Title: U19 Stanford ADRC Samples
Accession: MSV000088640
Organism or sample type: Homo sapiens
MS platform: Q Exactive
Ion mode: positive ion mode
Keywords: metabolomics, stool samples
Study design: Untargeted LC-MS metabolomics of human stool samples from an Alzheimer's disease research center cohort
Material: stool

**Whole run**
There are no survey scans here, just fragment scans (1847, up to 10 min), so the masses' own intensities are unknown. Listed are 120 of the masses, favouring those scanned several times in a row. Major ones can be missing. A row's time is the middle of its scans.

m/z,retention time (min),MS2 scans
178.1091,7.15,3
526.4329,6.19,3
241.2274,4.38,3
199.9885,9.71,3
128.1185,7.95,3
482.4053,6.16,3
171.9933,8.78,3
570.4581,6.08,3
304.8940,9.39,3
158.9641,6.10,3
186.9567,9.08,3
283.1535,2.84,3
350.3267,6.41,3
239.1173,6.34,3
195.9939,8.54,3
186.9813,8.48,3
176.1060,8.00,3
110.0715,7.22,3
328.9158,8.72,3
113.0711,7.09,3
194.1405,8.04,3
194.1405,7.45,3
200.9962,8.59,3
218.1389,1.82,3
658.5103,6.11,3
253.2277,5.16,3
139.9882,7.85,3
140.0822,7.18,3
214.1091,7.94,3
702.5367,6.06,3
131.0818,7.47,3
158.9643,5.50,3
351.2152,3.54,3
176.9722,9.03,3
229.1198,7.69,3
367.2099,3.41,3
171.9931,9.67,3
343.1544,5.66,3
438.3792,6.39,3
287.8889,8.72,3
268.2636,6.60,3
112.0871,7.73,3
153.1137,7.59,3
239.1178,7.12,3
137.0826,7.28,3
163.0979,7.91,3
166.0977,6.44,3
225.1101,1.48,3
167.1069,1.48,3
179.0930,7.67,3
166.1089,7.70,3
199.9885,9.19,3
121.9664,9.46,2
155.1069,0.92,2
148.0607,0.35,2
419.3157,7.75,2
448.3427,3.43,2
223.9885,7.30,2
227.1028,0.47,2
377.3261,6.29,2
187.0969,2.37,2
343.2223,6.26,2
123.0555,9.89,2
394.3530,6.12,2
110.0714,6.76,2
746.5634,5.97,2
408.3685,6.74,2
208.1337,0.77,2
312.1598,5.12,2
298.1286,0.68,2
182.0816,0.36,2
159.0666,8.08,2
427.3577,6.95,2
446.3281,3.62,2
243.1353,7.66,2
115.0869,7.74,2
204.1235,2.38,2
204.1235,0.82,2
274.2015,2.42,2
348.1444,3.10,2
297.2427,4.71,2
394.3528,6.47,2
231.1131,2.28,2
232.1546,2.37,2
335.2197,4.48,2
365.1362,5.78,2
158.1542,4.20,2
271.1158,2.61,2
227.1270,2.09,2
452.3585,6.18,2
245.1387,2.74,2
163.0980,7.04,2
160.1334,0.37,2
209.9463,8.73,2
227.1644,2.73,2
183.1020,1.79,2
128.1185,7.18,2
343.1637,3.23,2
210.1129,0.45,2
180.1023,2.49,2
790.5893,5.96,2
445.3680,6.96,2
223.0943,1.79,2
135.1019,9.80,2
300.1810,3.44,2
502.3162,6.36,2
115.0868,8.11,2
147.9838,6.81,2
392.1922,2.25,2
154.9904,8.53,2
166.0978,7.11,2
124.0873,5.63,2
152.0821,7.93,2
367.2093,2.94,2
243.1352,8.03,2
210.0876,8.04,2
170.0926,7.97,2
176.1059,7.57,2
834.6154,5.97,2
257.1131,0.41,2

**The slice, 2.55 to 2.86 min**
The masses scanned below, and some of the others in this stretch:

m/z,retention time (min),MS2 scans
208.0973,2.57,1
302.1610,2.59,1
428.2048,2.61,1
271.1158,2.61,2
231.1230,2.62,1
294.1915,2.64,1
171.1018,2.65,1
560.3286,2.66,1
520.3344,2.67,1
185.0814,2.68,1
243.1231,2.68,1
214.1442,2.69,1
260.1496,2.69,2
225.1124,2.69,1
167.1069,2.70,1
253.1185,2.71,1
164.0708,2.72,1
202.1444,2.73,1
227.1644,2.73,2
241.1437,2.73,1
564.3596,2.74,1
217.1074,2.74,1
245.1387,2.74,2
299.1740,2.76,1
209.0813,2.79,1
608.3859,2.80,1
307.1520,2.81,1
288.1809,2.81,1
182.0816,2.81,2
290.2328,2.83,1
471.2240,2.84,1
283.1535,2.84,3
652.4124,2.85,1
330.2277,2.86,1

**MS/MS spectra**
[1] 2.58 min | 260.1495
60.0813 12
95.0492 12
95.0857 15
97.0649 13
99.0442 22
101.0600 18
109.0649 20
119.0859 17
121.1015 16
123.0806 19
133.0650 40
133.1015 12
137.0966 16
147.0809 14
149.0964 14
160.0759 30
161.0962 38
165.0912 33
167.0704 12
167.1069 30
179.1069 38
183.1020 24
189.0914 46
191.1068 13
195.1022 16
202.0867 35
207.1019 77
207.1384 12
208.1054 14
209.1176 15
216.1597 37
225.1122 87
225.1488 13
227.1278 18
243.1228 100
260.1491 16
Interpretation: Fragments: 243.1228 C12H19O5+, 225.1122 C12H17O4+, 207.1019 C12H15O3+, 189.0914 C12H13O2+, 161.0962 C11H13O+, 133.0650 C9H9O+. Ion formula C12H22NO5+; adduct and structure open. Confidence 1.00.

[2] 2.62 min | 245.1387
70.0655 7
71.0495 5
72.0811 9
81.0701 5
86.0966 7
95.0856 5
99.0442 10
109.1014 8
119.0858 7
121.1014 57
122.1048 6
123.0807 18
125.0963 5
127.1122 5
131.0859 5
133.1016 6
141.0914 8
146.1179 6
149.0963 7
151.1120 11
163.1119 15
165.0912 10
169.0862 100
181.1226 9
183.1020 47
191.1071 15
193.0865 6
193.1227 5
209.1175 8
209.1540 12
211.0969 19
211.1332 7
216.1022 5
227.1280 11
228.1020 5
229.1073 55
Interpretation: Ion C12H21O5+, likely [M+H]+ of C12H20O5; structure open. Confidence 0.92.

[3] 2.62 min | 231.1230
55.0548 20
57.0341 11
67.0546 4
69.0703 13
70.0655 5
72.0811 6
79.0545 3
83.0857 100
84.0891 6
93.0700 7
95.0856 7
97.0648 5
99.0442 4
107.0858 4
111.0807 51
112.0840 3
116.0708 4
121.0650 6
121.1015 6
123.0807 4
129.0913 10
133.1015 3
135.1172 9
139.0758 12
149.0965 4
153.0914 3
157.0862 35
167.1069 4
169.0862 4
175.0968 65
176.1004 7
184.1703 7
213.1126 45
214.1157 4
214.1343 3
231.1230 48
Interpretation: Fragments: 175.0968 C8H15O4+, 83.0857 C6H11+. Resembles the [M+H]+ spectrum of Suberyl glycine (O=C(O)CCCCCCC(=O)NCC(=O)O, m/z 232.1179); the precursor differs by +CH -N. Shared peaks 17, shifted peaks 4. That gives C11H18O5 ([M+H]+). Treat the relationship as a lead only.

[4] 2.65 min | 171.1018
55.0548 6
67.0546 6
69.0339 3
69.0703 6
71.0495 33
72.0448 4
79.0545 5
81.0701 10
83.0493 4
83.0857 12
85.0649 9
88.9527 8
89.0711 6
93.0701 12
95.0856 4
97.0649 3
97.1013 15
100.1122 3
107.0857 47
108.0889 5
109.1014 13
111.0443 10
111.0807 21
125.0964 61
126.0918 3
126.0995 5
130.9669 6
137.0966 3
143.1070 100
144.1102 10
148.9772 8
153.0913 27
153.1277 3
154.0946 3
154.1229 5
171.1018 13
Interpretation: Assigned product ions: 143.1070 C8H15O2+, 125.0964 C8H13O+. Ion formula C9H15O3+; adduct and structure open. Confidence 1.00.

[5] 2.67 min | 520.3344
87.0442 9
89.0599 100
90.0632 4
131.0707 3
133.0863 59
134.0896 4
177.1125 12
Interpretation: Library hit: undecaethylene glycol; C22H46O12; [M+NH4]+; OCCOCCOCCOCCOCCOCCOCCOCCOCCOCCOCCO. Compound class: Organic oxygen compounds / Organooxygen compounds.

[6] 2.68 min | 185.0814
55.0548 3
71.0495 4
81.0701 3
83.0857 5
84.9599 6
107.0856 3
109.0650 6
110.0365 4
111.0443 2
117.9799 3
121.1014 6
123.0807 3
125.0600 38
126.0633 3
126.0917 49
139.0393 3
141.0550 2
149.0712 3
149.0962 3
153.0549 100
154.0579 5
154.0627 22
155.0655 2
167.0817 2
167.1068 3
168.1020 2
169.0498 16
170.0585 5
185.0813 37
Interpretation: Fragment formulas: 169.0498 C8H9O4+, 153.0549 C8H9O3+, 125.0600 C7H9O2+, 109.0650 C7H9O+, 83.0857 C6H11+, 71.0495 C4H7O+. Ion C9H13O4+, likely [M+H]+ of C9H12O4; structure open. Confidence 0.99.
Ranked candidates for C9H12O4 [M+H]+: 2,4,5-trimethoxyphenol, COc1cc(OC)c(OC)cc1O: 0.20; 3,4,5-Trimethoxyphenol, COc1cc(O)cc(OC)c1OC: 0.08; something else: 0.72

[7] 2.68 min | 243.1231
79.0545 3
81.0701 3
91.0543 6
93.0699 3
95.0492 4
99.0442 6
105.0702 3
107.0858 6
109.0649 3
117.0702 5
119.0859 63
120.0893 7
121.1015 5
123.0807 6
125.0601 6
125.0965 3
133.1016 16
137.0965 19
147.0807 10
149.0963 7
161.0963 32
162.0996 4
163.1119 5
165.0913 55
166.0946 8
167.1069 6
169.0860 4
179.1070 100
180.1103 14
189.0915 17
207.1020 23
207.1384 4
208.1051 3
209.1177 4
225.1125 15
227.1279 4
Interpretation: Peaks explained: 179.1070 C11H15O2+, 165.0913 C10H13O2+, 119.0859 C9H11+. Ion C12H19O5+, likely [M+H]+ of C12H18O5; structure open. Confidence 0.87.

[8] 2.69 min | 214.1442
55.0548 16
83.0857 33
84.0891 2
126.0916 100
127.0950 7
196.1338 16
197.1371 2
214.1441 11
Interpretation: Assigned product ions: 126.0916 C7H12NO+, 83.0857 C6H11+. Ion formula C11H20NO3+; adduct and structure open. Confidence 1.00.

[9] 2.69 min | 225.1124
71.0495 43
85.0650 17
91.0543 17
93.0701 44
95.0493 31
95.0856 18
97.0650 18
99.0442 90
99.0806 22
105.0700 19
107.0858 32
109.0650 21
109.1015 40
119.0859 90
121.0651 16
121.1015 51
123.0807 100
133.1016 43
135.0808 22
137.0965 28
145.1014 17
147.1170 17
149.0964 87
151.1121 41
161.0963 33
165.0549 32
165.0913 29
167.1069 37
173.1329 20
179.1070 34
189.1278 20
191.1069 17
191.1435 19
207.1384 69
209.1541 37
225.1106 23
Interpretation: Elutes with scan 7, and together they fit one molecule, C12H18O5, as [M+H]+ there and [M+H-H2O]+ here. So this ion is probably C12H17O4+.

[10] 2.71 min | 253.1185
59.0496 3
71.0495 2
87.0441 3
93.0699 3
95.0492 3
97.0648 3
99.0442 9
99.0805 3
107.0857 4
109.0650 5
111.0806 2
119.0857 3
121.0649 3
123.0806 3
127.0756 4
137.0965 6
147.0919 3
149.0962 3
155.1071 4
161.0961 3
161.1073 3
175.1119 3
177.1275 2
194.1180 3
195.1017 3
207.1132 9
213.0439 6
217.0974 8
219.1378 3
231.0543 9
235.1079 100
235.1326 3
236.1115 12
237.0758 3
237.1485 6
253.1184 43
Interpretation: Fragment formulas: 235.1079 C12H15N2O3+, 207.1132 C11H15N2O2+, 99.0442 C5H7O2+. Ion C12H17N2O4+, likely [M+H]+ of C12H16N2O4; structure open. Confidence 0.95.
Ranked candidates for C12H16N2O4 [M+H]+: 3-ethyl-2,5-pyrazinedipropanoic acid, CCc1nc(CCC(=O)O)cnc1CCC(=O)O: 0.29; Cc1nc(CCC(=O)O)c(C)nc1CCC(=O)O: 0.04; something else: 0.67

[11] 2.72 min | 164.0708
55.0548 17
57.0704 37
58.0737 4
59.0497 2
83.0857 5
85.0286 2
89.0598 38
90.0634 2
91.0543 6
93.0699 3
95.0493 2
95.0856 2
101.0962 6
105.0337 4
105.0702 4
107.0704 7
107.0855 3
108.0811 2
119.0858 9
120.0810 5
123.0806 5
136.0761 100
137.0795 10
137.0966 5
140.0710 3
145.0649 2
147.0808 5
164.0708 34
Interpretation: Assigned ions: 136.0761 C8H10NO+, 120.0810 C8H10N+, 91.0543 C7H7+, 55.0548 C4H7+. Ion formula C9H10NO2+; adduct and structure open. Confidence 0.99.

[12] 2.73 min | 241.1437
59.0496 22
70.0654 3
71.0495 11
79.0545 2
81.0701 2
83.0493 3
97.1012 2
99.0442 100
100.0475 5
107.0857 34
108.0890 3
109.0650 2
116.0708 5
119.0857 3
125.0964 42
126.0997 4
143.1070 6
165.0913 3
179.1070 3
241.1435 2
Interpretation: Assigned product ions: 125.0964 C8H13O+, 107.0857 C8H11+, 99.0442 C5H7O2+. Ion C13H21O4+, likely [M+H]+ of C13H20O4; structure open. Confidence 0.86.
Ranked candidates for C13H20O4 [M+H]+: 6,6-dimethylundecane-2,5,7,10-tetrone, CC(=O)CCC(=O)C(C)(C)C(=O)CCC(C)=O (in silico): 0.13; tridecane-2,5,9,12-tetrone, CC(=O)CCC(=O)CCCC(=O)CCC(C)=O: 0.08; CC12CCC3(OO1)C(C)(C)CCC(=O)C3(C)O2: 0.03; something else: 0.76

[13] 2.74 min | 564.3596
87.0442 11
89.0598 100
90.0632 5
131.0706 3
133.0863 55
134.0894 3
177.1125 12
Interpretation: Fragment formulas: 133.0863 C6H13O3+, 89.0598 C4H9O2+. C24H50O13, seen as [M+NH4]+. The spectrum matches dodecaethylene glycol, OCCOCCOCCOCCOCCOCCOCCOCCOCCOCCOCCOCCO (MSI level 2). Compound class: Organooxygen compounds.

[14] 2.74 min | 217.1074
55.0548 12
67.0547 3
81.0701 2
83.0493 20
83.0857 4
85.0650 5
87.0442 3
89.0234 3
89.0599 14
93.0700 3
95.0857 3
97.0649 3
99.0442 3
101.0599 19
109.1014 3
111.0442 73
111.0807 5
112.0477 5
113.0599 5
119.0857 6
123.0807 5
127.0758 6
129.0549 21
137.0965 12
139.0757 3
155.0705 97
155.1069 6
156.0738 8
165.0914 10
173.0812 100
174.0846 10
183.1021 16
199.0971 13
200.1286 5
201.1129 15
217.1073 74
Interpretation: Fragments: 173.0812 C8H13O4+, 155.0705 C8H11O3+, 129.0549 C6H9O3+, 111.0442 C6H7O2+. Ion formula C10H17O5+; adduct and structure open. Confidence 0.99.

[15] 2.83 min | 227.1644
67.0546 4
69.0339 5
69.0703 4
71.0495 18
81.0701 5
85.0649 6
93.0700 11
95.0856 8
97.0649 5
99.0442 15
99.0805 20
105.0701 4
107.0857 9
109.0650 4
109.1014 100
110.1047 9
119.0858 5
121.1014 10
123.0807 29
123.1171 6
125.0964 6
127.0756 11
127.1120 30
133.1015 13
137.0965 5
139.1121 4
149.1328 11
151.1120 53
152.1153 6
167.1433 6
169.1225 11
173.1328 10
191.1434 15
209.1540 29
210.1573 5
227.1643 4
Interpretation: Fragments: 151.1120 C10H15O+, 127.1120 C8H15O+, 123.0807 C8H11O+, 109.1014 C8H13+. Level 3: related to the [M+H]+ ion of 7-methylidene-10-oxo-4-propan-2-ylundec-5-enoic acid, C=C(C=CC(CCC(=O)O)C(C)C)CCC(C)=O, with -C2H2 (-26.0157 Da). 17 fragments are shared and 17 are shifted. That gives C13H22O3 ([M+H]+). The link is tentative.

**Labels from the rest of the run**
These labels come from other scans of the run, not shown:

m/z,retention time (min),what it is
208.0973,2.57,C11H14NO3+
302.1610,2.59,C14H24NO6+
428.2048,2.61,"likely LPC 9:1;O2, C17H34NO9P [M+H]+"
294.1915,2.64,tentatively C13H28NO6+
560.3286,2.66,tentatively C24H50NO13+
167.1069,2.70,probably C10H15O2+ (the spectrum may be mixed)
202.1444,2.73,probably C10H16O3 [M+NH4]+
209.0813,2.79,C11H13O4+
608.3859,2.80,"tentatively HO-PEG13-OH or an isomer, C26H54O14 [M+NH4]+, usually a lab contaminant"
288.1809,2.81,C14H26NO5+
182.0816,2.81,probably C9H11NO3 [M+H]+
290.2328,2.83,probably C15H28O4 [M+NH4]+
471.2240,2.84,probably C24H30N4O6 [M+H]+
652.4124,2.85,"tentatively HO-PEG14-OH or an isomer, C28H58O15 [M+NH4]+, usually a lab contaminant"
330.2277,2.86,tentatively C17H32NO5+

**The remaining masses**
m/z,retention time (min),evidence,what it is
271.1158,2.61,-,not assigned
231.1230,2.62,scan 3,probably C11H18O5 [M+H]+
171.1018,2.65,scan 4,C9H15O3+
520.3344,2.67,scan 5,"putatively undecaethylene glycol, C22H46O12 [M+NH4]+, usually a lab contaminant"
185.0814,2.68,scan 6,probably C9H12O4 [M+H]+
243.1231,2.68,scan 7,probably C12H18O5 [M+H]+
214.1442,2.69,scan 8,"C11H20NO3+, in a PEG-type series, so probably a contaminant"
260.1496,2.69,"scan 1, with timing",probably [M+NH4]+ of the molecule that gives 243.1231 (C12H18O5)
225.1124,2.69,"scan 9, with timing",probably [M+H-H2O]+ of the molecule that gives 243.1231 (C12H18O5)
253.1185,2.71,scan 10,probably C12H16N2O4 [M+H]+
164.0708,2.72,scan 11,C9H10NO2+
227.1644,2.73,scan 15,probably C13H22O3 [M+H]+
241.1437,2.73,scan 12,probably C13H20O4 [M+H]+
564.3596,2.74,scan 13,"putatively dodecaethylene glycol, C24H50O13 [M+NH4]+, usually a lab contaminant"
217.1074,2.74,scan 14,C10H17O5+
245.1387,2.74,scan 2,probably C12H20O5 [M+H]+
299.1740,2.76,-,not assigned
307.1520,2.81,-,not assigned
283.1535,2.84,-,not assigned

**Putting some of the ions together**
- At 2.68 min, 3 masses probably come from one molecule, C12H18O5: 243.1231 [M+H]+, 260.1496 [M+NH4]+ and 225.1124 [M+H-H2O]+.